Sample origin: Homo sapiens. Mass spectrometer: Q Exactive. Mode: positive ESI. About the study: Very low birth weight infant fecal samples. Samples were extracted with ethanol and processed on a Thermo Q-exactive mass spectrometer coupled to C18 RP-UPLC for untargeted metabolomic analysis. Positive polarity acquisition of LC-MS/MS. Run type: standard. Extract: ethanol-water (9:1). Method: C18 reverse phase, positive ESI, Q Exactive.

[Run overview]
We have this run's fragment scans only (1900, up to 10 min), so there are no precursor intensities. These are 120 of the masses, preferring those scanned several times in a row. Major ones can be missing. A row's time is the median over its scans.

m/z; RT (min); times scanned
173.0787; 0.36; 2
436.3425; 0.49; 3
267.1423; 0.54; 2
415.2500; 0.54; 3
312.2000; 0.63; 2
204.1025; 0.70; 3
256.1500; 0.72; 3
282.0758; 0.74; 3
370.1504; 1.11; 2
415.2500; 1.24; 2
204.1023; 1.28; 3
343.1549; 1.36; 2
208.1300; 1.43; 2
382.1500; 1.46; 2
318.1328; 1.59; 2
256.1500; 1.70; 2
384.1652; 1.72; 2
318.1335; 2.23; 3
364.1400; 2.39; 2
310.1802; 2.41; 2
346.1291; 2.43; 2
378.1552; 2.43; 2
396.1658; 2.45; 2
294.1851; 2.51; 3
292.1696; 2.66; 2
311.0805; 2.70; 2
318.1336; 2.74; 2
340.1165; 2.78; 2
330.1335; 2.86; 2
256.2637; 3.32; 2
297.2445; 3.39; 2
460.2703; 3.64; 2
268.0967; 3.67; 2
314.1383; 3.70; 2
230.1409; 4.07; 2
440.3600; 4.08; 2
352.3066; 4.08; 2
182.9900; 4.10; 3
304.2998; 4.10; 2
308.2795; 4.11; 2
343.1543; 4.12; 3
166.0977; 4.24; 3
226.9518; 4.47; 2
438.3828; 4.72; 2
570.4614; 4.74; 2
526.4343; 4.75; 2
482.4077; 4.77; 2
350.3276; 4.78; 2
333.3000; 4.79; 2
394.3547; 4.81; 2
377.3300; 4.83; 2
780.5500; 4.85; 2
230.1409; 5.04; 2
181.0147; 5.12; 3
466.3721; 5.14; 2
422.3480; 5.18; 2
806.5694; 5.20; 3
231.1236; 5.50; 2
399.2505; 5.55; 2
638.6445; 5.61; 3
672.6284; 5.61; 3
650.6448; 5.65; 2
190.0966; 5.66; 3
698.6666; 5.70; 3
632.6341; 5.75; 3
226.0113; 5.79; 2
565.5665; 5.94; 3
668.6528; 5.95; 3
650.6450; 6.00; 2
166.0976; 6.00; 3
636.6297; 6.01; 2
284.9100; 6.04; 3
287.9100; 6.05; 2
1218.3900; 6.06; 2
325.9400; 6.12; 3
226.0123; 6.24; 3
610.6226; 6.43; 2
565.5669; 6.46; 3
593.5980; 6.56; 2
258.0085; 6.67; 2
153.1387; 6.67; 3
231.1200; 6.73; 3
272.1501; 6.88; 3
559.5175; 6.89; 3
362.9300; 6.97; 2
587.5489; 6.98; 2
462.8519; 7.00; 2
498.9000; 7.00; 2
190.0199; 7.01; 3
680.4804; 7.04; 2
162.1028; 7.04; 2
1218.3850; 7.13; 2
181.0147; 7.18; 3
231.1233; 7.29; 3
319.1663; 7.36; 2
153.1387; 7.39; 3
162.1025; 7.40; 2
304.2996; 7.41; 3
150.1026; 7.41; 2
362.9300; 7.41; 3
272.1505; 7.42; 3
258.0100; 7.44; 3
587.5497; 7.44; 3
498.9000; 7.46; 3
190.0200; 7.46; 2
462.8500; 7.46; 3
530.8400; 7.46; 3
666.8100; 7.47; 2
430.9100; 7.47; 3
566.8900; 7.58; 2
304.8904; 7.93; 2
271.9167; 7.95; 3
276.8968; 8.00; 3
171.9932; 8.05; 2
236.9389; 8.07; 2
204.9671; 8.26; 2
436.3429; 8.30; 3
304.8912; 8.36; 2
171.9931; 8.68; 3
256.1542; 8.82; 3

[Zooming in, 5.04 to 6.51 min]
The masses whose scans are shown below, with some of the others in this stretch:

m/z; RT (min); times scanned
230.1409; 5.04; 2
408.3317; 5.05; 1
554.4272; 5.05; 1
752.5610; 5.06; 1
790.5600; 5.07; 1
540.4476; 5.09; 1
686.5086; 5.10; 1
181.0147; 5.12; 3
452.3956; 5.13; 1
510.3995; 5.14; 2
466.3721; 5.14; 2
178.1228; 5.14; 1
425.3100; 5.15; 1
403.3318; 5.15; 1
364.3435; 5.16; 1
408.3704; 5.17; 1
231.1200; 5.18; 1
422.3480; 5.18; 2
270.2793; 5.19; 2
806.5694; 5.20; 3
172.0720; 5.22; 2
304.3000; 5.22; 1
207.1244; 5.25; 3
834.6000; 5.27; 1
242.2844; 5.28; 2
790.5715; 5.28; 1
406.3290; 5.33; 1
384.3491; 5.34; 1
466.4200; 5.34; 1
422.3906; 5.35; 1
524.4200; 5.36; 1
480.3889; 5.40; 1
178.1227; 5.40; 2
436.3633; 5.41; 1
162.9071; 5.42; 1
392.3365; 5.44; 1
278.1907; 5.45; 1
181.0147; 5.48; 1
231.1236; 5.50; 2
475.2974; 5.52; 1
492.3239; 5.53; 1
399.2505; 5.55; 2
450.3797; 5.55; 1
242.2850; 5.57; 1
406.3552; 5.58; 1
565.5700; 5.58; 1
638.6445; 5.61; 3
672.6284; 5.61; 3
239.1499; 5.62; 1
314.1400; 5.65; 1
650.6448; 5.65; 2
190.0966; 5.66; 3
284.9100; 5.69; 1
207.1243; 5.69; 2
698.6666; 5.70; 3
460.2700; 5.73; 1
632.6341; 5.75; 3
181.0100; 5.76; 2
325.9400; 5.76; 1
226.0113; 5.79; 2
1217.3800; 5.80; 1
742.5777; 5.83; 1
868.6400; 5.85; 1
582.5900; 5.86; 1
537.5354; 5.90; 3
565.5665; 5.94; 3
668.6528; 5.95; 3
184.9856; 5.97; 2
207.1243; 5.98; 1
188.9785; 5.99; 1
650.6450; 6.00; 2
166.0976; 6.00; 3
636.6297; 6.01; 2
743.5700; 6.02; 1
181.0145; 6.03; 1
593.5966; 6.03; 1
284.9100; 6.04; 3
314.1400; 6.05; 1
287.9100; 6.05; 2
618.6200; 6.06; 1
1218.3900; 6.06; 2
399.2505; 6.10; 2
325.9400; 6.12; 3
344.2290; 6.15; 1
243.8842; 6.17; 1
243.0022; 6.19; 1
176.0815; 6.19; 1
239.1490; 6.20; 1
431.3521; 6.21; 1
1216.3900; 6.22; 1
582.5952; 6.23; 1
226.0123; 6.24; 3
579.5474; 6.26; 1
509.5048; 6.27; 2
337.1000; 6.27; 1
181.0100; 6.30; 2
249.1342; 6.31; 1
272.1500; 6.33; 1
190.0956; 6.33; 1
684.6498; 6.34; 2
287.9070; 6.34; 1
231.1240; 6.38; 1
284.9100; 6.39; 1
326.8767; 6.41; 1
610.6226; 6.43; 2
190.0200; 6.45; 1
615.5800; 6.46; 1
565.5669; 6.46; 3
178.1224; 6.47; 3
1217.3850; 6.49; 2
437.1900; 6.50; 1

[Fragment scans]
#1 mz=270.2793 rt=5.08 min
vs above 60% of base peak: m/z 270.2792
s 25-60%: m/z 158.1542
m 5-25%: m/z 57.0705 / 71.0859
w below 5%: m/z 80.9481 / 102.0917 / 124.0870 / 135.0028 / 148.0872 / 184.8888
C17H36NO+; most likely C17H35NO as [M+H]+. No structure assigned.
Possible structures for C17H35NO [M+H]+ (probability): N,N-bis(2-ethylhexyl)formamide, CCCCC(CC)CN(C=O)CC(CC)CCCC 0.24; N-octylnonanamide, CCCCCCCCNC(=O)CCCCCCCC 0.06; N,N-dioctylformamide, CCCCCCCCN(C=O)CCCCCCCC 0.04; none of these 0.66

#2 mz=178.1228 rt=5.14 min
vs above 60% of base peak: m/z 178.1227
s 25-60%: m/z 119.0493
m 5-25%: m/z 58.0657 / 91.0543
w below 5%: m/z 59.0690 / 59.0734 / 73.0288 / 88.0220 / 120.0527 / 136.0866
Fragment formulas: 119.0493 C8H7O+, 91.0543 C7H7+, 58.0657 C3H8N+. Composition C11H16NO+; not identified further. Likely class: Benzene and substituted derivatives.
Possible structures for C11H16NO [M]+ (probability): (3-formylphenyl)methyl-trimethylazanium, C[N+](C)(C)Cc1cccc(C=O)c1 0.34; (2-formylphenyl)methyl-trimethylazanium, C[N+](C)(C)Cc1ccccc1C=O 0.27; trimethyl(phenacyl)azanium, C[N+](C)(C)CC(=O)c1ccccc1 0.16; (4-formylphenyl)methyl-trimethylazanium, C[N+](C)(C)Cc1ccc(C=O)cc1 0.04; none of these 0.19

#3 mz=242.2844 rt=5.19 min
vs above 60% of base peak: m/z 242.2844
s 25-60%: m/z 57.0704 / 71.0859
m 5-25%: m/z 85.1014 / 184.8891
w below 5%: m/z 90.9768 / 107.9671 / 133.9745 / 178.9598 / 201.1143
Fragments: 85.1014 C6H13+, 71.0859 C5H11+, 57.0704 C4H9+. Composition C16H36N+; not identified further. Likely class: Organonitrogen compounds.

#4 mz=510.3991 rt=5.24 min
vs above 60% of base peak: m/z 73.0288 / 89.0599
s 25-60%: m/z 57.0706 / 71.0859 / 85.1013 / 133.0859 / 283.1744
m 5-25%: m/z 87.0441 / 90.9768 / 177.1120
Fragment formulas: 283.1744 C12H27O7+, 133.0859 C6H13O3+, 89.0599 C4H9O2+, 73.0288 C3H5O2+. C26H56NO8+; most likely C26H52O8 as [M+NH4]+. No structure assigned.
Possible structures for C26H52O8 [M+NH4]+ (probability): CCCCCCCCCCCCCOCCOCCOCCOCCOCCOCCOC=O (in silico) 0.05; CCCCCCCCCCCCCC(=O)OCCOCCOCCOCCOCCOCCO 0.05; none of these 0.90

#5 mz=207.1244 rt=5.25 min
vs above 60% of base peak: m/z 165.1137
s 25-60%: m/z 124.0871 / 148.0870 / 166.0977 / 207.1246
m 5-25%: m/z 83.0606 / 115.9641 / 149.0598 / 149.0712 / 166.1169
Assigned product ions: 166.0977 C8H12N3O+, 165.1137 C8H13N4+, 148.0870 C8H10N3+, 124.0871 C6H10N3+. Composition C10H15N4O+; not identified further.

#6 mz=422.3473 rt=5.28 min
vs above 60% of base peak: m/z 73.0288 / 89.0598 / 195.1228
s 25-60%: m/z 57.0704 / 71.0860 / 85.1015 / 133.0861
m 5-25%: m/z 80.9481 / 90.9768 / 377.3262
Assigned ions: 195.1228 C8H19O5+, 73.0288 C3H5O2+, 57.0704 C4H9+. C22H48NO6+; most likely C22H44O6 as [M+NH4]+. No structure assigned. Likely class: Carboxylic acids and derivatives.
Possible structures for C22H44O6 [M+NH4]+ (probability): CCCCCCCCCCCCCOCCOCCOCCOCCOC=O (in silico) 0.20; none of these 0.80

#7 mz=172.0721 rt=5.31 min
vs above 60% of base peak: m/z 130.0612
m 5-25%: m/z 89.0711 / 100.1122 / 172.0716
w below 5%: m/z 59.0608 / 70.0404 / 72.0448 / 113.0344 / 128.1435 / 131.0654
Assigned ions: 130.0612 C4H8N3O2+, 89.0711 C3H9N2O+, 72.0448 C3H6NO+. C6H10N3O3+; most likely C6H9N3O3 as [M+H]+. No structure assigned.
Possible structures for C6H9N3O3 [M+H]+ (probability): 1-[2-(nitromethylidene)imidazolidin-1-yl]ethanone, CC(=O)N1CCNC1=C[N+](=O)[O-] 0.11; none of these 0.89

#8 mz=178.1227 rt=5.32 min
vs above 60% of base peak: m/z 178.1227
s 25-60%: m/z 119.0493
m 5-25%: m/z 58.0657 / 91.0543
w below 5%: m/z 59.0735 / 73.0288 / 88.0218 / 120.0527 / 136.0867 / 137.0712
Peaks explained: 119.0493 C8H7O+, 91.0543 C7H7+, 58.0657 C3H8N+. Composition C11H16NO+; not identified further.
Possible structures for C11H16NO [M]+ (probability): (3-formylphenyl)methyl-trimethylazanium, C[N+](C)(C)Cc1cccc(C=O)c1 0.34; (2-formylphenyl)methyl-trimethylazanium, C[N+](C)(C)Cc1ccccc1C=O 0.27; trimethyl(phenacyl)azanium, C[N+](C)(C)CC(=O)c1ccccc1 0.16; (4-formylphenyl)methyl-trimethylazanium, C[N+](C)(C)Cc1ccc(C=O)cc1 0.04; none of these 0.19

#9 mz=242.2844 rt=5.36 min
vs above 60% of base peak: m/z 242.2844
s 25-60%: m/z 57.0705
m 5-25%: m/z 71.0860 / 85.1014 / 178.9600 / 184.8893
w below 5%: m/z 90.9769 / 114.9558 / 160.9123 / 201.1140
Assigned ions: 85.1014 C6H13+, 71.0860 C5H11+, 57.0705 C4H9+. Composition C16H36N+; not identified further. Likely class: Organonitrogen compounds.

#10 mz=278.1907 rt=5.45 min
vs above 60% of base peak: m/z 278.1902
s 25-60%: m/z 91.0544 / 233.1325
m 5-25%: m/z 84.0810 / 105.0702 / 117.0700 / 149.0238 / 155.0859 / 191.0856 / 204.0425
Peaks explained: 233.1325 C18H17+, 91.0544 C7H7+. Composition C20H24N+; not identified further.

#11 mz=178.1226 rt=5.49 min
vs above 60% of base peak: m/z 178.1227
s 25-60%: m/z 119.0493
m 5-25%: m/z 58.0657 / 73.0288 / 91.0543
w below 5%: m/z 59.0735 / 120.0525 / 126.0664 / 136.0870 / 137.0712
Peaks explained: 119.0493 C8H7O+, 91.0543 C7H7+, 58.0657 C3H8N+. Composition C11H16NO+; not identified further.
Possible structures for C11H16NO [M]+ (probability): trimethyl(phenacyl)azanium, C[N+](C)(C)CC(=O)c1ccccc1 0.40; (2-formylphenyl)methyl-trimethylazanium, C[N+](C)(C)Cc1ccccc1C=O 0.14; (3-formylphenyl)methyl-trimethylazanium, C[N+](C)(C)Cc1cccc(C=O)c1 0.10; (4-formylphenyl)methyl-trimethylazanium, C[N+](C)(C)Cc1ccc(C=O)cc1 0.03; none of these 0.33

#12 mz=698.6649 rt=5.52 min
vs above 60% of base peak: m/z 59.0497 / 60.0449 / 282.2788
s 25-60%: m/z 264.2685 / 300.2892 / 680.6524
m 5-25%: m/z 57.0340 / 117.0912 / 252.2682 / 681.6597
Peaks explained: 282.2788 C18H36NO+, 60.0449 C2H6NO+. Composition C43H88NO5+; not identified further. Likely class: Sphingolipids.

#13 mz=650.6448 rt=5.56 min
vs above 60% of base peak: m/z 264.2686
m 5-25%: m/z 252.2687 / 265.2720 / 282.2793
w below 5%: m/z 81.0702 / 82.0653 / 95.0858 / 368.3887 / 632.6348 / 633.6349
Fragments: 282.2793 C18H36NO+, 264.2686 C18H34N+, 252.2687 C17H34N+. [M+H]+ of Cer 18:1;O2/24:0, C42H83NO3 (rule-based lipid annotation).

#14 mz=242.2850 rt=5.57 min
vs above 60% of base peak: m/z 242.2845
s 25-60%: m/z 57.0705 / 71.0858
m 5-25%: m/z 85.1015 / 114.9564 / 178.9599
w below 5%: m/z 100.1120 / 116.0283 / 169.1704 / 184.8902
Fragment formulas: 100.1120 C6H14N+, 85.1015 C6H13+, 71.0858 C5H11+, 57.0705 C4H9+. Composition C16H36N+; not identified further. Likely class: Organonitrogen compounds.

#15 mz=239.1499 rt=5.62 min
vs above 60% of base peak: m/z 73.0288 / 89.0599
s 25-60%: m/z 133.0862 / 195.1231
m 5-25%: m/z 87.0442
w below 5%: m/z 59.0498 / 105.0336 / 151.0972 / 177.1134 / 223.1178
Assigned ions: 133.0862 C6H13O3+, 89.0599 C4H9O2+, 73.0288 C3H5O2+. [M+H]+ of C10H22O6, probably pentaethylene glycol, OCCOCCOCCOCCOCCO. Likely class: Organooxygen compounds.
Possible structures for C10H22O6 [M+H]+ (probability): pentaethylene glycol, OCCOCCOCCOCCOCCO 0.88; none of these 0.12

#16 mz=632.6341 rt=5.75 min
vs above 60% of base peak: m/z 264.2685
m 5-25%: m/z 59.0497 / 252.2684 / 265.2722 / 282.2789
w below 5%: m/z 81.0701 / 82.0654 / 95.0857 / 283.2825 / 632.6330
Peaks explained: 282.2789 C18H36NO+, 264.2685 C18H34N+, 252.2684 C17H34N+, 59.0497 C3H7O+. The fragments point to ceramide: Cer 18:1;O2/24:0, C42H83NO3, [M+H-H2O]+. Double-bond positions are not determined.

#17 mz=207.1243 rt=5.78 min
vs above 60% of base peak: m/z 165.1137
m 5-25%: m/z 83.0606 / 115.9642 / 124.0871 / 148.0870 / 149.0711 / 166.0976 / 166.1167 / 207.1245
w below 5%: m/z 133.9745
Assigned product ions: 166.0976 C8H12N3O+, 165.1137 C8H13N4+, 124.0871 C6H10N3+. C10H15N4O+; most likely C10H14N4O as [M+H]+. No structure assigned.

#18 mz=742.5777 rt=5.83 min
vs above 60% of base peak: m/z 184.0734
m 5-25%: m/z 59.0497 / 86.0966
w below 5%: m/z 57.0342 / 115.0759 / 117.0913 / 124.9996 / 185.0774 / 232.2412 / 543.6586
Fragment formulas: 184.0734 C5H15NO4P+, 86.0966 C5H12N+. Lipid: PC O-34:3 (C42H80NO7P, [M+H]+).

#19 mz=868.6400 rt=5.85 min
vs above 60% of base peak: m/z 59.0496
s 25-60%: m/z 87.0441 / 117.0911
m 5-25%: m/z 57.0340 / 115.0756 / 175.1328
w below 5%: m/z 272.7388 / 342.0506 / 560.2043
By mass alone: 87.0441 C4H7O2+, 59.0496 C3H7O+, 57.0340 C3H5O+. Formula: undetermined. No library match.

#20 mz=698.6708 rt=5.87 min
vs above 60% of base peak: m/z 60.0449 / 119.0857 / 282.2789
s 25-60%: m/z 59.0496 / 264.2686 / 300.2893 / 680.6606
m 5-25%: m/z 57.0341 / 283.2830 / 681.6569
Fragment formulas: 119.0857 C9H11+, 60.0449 C2H6NO+. C43H88NO5+; most likely C43H87NO5 as [M+H]+. No structure assigned. Likely class: Sphingolipids.

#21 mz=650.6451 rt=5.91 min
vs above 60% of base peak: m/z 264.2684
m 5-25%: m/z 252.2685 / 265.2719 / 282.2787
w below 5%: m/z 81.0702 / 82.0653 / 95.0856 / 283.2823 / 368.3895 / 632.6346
Fragments: 282.2787 C18H36NO+, 264.2684 C18H34N+, 252.2685 C17H34N+. Fragments are those of a ceramide. Mass fits Cer 18:1;O2/24:0, C42H83NO3, as [M+H]+.

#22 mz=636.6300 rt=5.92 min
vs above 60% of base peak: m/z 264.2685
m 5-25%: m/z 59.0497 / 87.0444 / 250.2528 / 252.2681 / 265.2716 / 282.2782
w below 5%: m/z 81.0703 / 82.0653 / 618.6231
Peaks explained: 264.2685 C18H34N+, 252.2681 C17H34N+, 250.2528 C17H32N+, 87.0444 C4H7O2+. Fragments are those of a ceramide. Mass fits Cer 18:1;O2/23:0, C41H81NO3, as [M+H]+.

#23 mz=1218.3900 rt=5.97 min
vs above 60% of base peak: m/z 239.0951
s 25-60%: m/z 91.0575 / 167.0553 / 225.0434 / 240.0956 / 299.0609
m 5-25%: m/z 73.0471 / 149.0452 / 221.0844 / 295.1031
Likely siloxane background ion.

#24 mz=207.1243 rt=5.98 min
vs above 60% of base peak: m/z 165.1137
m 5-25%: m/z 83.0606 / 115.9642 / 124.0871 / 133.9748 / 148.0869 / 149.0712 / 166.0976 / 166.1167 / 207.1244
Composition C10H15N4O+; not identified further.

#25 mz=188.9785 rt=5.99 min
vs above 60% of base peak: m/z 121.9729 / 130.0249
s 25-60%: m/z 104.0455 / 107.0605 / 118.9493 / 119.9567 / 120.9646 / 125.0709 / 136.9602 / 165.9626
Likely inorganic or metal-containing ion. A better scan would help confirm this.

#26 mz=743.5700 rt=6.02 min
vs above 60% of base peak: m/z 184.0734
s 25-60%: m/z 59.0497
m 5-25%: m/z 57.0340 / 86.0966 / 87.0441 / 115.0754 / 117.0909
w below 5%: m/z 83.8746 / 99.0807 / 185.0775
By mass alone: 87.0441 C4H7O2+, 86.0966 C5H12N+, 59.0497 C3H7O+, 57.0340 C3H5O+. Formula candidates: C41H80N2O7P+, score 0.36. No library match.

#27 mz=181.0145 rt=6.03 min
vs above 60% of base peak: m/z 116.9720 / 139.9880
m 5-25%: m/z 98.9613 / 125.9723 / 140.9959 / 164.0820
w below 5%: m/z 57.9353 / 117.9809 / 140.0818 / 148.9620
Likely inorganic or metal-containing ion.

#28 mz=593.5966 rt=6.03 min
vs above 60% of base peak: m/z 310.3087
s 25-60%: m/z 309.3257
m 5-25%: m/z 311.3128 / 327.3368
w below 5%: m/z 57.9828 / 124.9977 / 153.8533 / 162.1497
Fragment formulas: 327.3368 C20H43N2O+, 310.3087 C20H40NO+, 309.3257 C20H41N2+, 162.1497 C8H20NO2+. [M+H]+ of C38H76N2O2; probably CCCCCCCCCCCCCCCCCC(=O)NCCNC(=O)CCCCCCCCCCCCCCCCC or a near isomer.

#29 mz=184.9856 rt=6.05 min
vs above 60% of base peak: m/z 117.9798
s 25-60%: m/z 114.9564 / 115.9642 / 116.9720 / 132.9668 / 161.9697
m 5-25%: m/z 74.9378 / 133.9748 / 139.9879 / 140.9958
Likely inorganic or metal-containing ion.

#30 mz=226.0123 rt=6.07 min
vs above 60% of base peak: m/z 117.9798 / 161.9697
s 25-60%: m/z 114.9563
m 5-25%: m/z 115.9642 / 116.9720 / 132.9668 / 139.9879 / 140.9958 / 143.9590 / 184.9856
Likely inorganic or metal-containing ion.

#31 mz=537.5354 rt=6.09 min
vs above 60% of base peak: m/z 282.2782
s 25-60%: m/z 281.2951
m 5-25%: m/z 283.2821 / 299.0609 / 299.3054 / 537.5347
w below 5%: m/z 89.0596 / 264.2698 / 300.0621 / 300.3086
Assigned product ions: 299.3054 C18H39N2O+, 282.2782 C18H36NO+, 281.2951 C18H37N2+. Tentatively N-[2-(hexadecanoylamino)ethyl]hexadecanamide, CCCCCCCCCCCCCCCC(=O)NCCNC(=O)CCCCCCCCCCCCCCC or a related isomer (C34H68N2O2, [M+H]+). Likely class: Fatty Acyls.

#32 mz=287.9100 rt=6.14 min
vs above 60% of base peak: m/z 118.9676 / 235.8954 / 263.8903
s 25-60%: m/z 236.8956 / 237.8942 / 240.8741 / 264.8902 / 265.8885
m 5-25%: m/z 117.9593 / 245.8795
Likely inorganic or metal-containing ion.

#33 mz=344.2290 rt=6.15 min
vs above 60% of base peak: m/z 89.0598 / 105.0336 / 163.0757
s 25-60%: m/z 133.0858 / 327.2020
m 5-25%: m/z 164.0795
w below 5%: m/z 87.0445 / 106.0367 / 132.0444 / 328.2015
Precursor loses NH3 to 327.2020. Assigned product ions: 327.2020 C14H31O8+, 163.0757 C10H11O2+, 133.0858 C6H13O3+, 105.0336 C7H5O+, 89.0598 C4H9O2+, 87.0445 C4H7O2+. [M+NH4]+ of C14H30O8, probably heptaethylene glycol, OCCOCCOCCOCCOCCOCCOCCO. Likely class: Organooxygen compounds.
Possible structures for C14H30O8 [M+NH4]+ (probability): heptaethylene glycol, OCCOCCOCCOCCOCCOCCOCCO 0.89; none of these 0.11

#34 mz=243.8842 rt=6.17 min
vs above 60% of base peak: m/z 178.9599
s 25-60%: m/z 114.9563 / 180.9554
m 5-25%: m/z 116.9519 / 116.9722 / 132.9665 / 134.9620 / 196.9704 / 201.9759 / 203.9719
Likely inorganic or metal-containing ion.

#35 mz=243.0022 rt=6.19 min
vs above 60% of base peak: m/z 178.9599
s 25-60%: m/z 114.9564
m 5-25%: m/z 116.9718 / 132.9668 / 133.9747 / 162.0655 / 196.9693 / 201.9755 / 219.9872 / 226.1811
Likely inorganic or metal-containing ion.

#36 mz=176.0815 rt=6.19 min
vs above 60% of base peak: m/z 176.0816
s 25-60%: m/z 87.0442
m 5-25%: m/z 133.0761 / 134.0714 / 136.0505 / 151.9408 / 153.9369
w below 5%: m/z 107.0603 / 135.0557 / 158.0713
Precursor loses H2O to 158.0713, C2H2O to 134.0714, HNCO to 133.0761. Assigned product ions: 136.0505 C6H6N3O+, 134.0714 C7H8N3+, 133.0761 C8H9N2+. Tentative composition C9H10N3O+.

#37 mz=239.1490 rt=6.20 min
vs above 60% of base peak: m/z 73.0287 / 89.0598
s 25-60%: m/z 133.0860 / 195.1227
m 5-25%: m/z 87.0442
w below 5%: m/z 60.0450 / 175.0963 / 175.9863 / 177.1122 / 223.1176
Peaks explained: 195.1227 C8H19O5+, 133.0860 C6H13O3+, 89.0598 C4H9O2+, 73.0287 C3H5O2+. [M+H]+ of C10H22O6, probably pentaethylene glycol, OCCOCCOCCOCCOCCO. Likely class: Organooxygen compounds.
Possible structures for C10H22O6 [M+H]+ (probability): pentaethylene glycol, OCCOCCOCCOCCOCCO 0.88; none of these 0.12

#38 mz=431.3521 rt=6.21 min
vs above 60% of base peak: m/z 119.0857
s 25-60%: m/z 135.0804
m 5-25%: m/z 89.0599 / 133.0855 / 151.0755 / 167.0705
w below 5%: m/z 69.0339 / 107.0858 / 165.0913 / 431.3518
Assigned ions: 135.0804 C9H11O+, 119.0857 C9H11+. C28H47O3+; most likely C28H46O3 as [M+H]+. No structure assigned.
Possible structures for C28H46O3 [M+H]+ (probability): CC(=CCC1=C(O)C(C)=C(C)C(=O)C1=O)CCCC(C)CCCC(C)CCCC(C)C 0.14; COC1=CC(=O)C(C)=C(CC=C(C)CCCC(C)CCCC(C)CCCC(C)C)C1=O (in silico) 0.06; COC1=C(CC=C(C)CCCC(C)CCCC(C)CCCC(C)C)C(=O)C(C)=CC1=O 0.04; none of these 0.76

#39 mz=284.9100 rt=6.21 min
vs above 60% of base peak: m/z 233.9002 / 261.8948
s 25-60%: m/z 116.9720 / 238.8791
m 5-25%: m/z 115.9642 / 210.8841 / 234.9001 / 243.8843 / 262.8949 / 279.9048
Likely inorganic or metal-containing ion.

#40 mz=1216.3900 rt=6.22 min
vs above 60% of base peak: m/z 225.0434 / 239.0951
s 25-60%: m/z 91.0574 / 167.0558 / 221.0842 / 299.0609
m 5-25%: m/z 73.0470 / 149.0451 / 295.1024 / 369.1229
Likely siloxane background ion.

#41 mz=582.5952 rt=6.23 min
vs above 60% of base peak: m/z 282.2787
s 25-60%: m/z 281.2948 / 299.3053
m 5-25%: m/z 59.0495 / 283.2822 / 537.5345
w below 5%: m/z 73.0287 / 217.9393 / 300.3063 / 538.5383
C36H76N3O2+; most likely C36H72N2O2 as [M+NH4]+. No structure assigned.
Possible structures for C36H72N2O2 [M+NH4]+ (probability): N-[2-(hexadecanoylamino)ethyl]octadecanamide, CCCCCCCCCCCCCCCCCC(=O)NCCNC(=O)CCCCCCCCCCCCCCC 0.62; none of these 0.38

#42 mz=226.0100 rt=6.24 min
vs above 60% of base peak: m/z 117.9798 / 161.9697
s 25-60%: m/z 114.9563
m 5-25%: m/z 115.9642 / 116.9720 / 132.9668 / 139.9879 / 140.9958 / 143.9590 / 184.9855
Likely inorganic or metal-containing ion.

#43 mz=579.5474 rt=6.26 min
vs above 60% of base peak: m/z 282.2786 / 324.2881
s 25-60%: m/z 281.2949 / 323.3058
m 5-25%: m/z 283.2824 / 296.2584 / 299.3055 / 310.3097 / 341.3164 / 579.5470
Peaks explained: 324.2881 C20H38NO2+, 323.3058 C20H39N2O+, 310.3097 C20H40NO+, 299.3055 C18H39N2O+, 282.2786 C18H36NO+, 281.2949 C18H37N2+. C36H71N2O3+; most likely C36H70N2O3 as [M+H]+. No structure assigned.
Possible structures for C36H70N2O3 [M+H]+ (probability): CCCCCCCCCCCCCCCC(=O)NCCN(C(C)=O)C(=O)CCCCCCCCCCCCCCC (in silico) 0.13; CCCCCCCCCCCCCCCC(=O)N(CCNC(C)=O)C(=O)CCCCCCCCCCCCCCC (in silico) 0.03; none of these 0.84

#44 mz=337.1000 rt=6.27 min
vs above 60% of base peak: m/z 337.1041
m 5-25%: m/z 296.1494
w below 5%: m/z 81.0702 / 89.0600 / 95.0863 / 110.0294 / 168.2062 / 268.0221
By mass alone: 95.0863 C7H11+, 89.0600 C4H9O2+, 81.0702 C6H9+. Commonly read as 89.0600 (polyethylene glycol unit), though other structures fit. Formula: undetermined. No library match.

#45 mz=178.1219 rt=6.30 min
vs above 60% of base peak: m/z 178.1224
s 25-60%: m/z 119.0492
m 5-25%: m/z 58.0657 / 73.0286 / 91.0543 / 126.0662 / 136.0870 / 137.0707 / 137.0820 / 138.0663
Precursor loses C3H9N to 119.0492. Fragments: 119.0492 C8H7O+, 58.0657 C3H8N+. Tentative composition C11H16NO+.

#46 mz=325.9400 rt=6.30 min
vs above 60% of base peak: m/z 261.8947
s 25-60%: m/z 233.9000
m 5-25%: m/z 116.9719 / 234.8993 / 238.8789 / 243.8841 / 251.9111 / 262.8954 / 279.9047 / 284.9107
Likely inorganic or metal-containing ion.

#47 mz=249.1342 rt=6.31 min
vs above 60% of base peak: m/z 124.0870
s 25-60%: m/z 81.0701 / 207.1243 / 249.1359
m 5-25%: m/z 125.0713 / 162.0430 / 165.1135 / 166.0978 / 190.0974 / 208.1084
Precursor loses C2H2O to 207.1243. Tentative composition C12H17N4O2+. Another ion of the same compound would help confirm this.

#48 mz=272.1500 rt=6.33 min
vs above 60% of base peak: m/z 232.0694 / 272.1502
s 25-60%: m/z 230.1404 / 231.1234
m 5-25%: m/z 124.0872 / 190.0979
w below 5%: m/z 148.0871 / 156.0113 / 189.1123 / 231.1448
Precursor loses C2H2O to 230.1404. Tentative composition C14H18N5O+. Another ion of the same compound would help confirm this.

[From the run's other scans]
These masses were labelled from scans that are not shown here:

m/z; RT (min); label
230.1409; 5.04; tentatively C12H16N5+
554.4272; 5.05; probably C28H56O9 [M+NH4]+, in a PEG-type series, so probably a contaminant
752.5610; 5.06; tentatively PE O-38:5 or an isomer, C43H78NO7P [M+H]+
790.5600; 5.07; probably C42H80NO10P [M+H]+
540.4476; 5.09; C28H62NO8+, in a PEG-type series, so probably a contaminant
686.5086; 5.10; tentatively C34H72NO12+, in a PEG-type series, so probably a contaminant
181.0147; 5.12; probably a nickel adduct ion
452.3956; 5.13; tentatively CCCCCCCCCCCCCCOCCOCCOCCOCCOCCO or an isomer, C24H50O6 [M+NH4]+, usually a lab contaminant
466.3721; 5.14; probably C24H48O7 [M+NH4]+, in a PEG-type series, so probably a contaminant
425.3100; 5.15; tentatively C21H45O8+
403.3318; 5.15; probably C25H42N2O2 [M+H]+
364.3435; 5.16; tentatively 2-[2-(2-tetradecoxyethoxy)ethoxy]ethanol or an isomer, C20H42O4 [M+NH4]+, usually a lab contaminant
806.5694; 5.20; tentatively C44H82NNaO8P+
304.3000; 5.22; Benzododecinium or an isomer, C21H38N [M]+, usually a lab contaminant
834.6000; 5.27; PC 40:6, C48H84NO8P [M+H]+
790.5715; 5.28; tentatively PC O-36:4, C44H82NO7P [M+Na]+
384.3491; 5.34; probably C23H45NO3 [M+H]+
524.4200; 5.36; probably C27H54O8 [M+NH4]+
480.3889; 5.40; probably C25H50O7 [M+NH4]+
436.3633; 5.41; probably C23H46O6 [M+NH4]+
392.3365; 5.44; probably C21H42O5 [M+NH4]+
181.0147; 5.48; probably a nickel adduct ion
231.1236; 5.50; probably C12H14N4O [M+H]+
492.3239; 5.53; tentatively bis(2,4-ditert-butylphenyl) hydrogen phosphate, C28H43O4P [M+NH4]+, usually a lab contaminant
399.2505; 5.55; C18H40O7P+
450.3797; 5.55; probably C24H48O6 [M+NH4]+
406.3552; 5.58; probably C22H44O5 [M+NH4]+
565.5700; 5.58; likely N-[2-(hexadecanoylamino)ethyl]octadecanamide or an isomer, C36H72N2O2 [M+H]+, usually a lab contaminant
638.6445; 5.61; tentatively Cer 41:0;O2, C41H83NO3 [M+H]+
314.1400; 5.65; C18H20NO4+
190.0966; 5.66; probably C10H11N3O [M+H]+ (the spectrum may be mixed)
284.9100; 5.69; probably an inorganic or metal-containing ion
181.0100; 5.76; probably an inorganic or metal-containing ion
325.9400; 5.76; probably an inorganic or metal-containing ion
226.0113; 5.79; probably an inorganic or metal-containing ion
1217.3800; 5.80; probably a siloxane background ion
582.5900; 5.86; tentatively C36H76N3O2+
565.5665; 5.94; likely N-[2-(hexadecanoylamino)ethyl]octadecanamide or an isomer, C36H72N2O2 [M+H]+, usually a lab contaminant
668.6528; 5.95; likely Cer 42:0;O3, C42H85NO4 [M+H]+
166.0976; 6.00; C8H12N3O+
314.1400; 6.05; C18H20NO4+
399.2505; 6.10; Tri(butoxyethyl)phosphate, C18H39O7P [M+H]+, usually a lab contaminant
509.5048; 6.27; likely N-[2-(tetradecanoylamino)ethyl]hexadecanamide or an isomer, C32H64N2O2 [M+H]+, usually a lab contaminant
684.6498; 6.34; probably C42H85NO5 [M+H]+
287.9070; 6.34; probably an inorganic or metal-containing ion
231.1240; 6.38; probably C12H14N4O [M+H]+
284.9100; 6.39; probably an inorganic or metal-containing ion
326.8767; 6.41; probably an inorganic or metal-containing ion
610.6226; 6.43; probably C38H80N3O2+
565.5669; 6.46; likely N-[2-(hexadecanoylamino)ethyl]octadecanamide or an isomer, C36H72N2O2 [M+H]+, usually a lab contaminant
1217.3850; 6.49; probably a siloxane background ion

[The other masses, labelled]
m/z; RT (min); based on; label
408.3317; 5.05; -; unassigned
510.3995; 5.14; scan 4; probably C26H52O8 [M+NH4]+, in a PEG-type series, so probably a contaminant
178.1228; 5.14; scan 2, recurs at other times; C11H16NO+ (perhaps background, or a peak's tail)
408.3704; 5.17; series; probably an ethoxylated polymer, in a series with steps of C2H4O
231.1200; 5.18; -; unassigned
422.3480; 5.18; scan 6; probably C22H44O6 [M+NH4]+, in a PEG-type series, so probably a contaminant
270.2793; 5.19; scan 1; probably C17H35NO [M+H]+
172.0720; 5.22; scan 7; probably C6H9N3O3 [M+H]+
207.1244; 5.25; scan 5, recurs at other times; C10H15N4O+ (perhaps background, or a peak's tail)
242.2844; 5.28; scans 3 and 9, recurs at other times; C16H36N+ (perhaps background, or a peak's tail)
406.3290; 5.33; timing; probably [M+Na]+ of the molecule that gives 384.3491 (C23H45NO3)
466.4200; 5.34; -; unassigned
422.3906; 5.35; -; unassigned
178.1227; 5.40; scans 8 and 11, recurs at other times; C11H16NO+ (perhaps background, or a peak's tail)
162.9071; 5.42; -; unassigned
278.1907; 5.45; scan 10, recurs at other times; C20H24N+ (perhaps background, or a peak's tail)
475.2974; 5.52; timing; probably [M+H]+ of the molecule that gives 492.3239 (C28H43O4P), usually a lab contaminant
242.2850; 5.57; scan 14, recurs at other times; C16H36N+ (perhaps background, or a peak's tail)
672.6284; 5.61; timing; probably [M+Na]+ of the molecule that gives 650.6448 (Cer 18:1;O2/24:0)
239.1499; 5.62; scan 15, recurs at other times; likely pentaethylene glycol, C10H22O6 [M+H]+, usually a lab contaminant (perhaps background, or a peak's tail)
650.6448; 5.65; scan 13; Cer 18:1;O2/24:0, C42H83NO3 [M+H]+
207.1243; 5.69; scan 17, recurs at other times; probably C10H14N4O [M+H]+ (perhaps background, or a peak's tail)
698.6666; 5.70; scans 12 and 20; probably C43H87NO5 [M+H]+
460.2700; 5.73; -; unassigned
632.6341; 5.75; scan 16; Cer 18:1;O2/24:0, C42H83NO3 [M+H-H2O]+
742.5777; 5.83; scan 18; PC O-34:3, C42H80NO7P [M+H]+
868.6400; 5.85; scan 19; unassigned
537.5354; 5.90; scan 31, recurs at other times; tentatively N-[2-(hexadecanoylamino)ethyl]hexadecanamide or an isomer, C34H68N2O2 [M+H]+, usually a lab contaminant (perhaps background, or a peak's tail)
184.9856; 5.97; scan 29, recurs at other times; probably an inorganic or metal-containing ion (perhaps background, or a peak's tail)
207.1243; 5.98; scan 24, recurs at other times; C10H15N4O+ (perhaps background, or a peak's tail)
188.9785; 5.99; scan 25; probably an inorganic or metal-containing ion
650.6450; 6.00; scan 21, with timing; Cer 18:1;O2/24:0, C42H83NO3 [M+H]+, though it may just be [M+H-H2O]+ of the molecule that gives 668.6528 (likely Cer 42:0;O3)
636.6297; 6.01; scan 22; Cer 18:1;O2/23:0, C41H81NO3 [M+H]+
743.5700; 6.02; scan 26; unassigned
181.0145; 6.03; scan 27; probably an inorganic or metal-containing ion
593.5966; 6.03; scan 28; likely CCCCCCCCCCCCCCCCCC(=O)NCCNC(=O)CCCCCCCCCCCCCCCCC or an isomer, C38H76N2O2 [M+H]+, usually a lab contaminant
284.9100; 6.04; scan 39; probably an inorganic or metal-containing ion
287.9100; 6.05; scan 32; probably an inorganic or metal-containing ion
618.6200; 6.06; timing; probably [M+H-H2O]+ of the molecule that gives 636.6297 (Cer 18:1;O2/23:0)
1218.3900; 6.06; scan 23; probably a siloxane background ion
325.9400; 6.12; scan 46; probably an inorganic or metal-containing ion
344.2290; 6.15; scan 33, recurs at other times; likely heptaethylene glycol, C14H30O8 [M+NH4]+, usually a lab contaminant (perhaps background, or a peak's tail)
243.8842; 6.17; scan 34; probably an inorganic or metal-containing ion
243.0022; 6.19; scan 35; probably an inorganic or metal-containing ion
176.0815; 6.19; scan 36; tentatively C9H10N3O+
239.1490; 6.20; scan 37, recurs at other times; likely pentaethylene glycol, C10H22O6 [M+H]+, usually a lab contaminant (perhaps background, or a peak's tail)
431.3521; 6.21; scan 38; probably C28H46O3 [M+H]+
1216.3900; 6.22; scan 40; probably a siloxane background ion
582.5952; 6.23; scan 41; probably C36H72N2O2 [M+NH4]+
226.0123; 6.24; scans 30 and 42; probably an inorganic or metal-containing ion
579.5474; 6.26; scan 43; probably C36H70N2O3 [M+H]+
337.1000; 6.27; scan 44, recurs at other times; unassigned (perhaps background, or a peak's tail)
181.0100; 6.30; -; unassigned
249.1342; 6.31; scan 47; tentatively C12H17N4O2+
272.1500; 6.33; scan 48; tentatively C14H18N5O+
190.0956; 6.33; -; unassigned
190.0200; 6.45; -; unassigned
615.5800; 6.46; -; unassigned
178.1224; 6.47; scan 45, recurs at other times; tentatively C11H16NO+ (perhaps background, or a peak's tail)
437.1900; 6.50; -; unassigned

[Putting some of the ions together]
- At 5.34 min, 2 masses probably come from one molecule, C23H45NO3: 384.3491 [M+H]+ and 406.3290 [M+Na]+.
- At 5.53 min, 2 masses probably come from one molecule, tentatively bis(2,4-ditert-butylphenyl) hydrogen phosphate (C28H43O4P), usually a lab contaminant: 492.3239 [M+NH4]+ and 475.2974 [M+H]+.
- At 5.65 min, 2 masses probably come from one molecule, Cer 18:1;O2/24:0 (C42H83NO3): 650.6448 [M+H]+ and 672.6284 [M+Na]+.
- At 6.01 min, 2 masses probably come from one molecule, Cer 18:1;O2/23:0 (C41H81NO3): 636.6297 [M+H]+ and 618.6200 [M+H-H2O]+.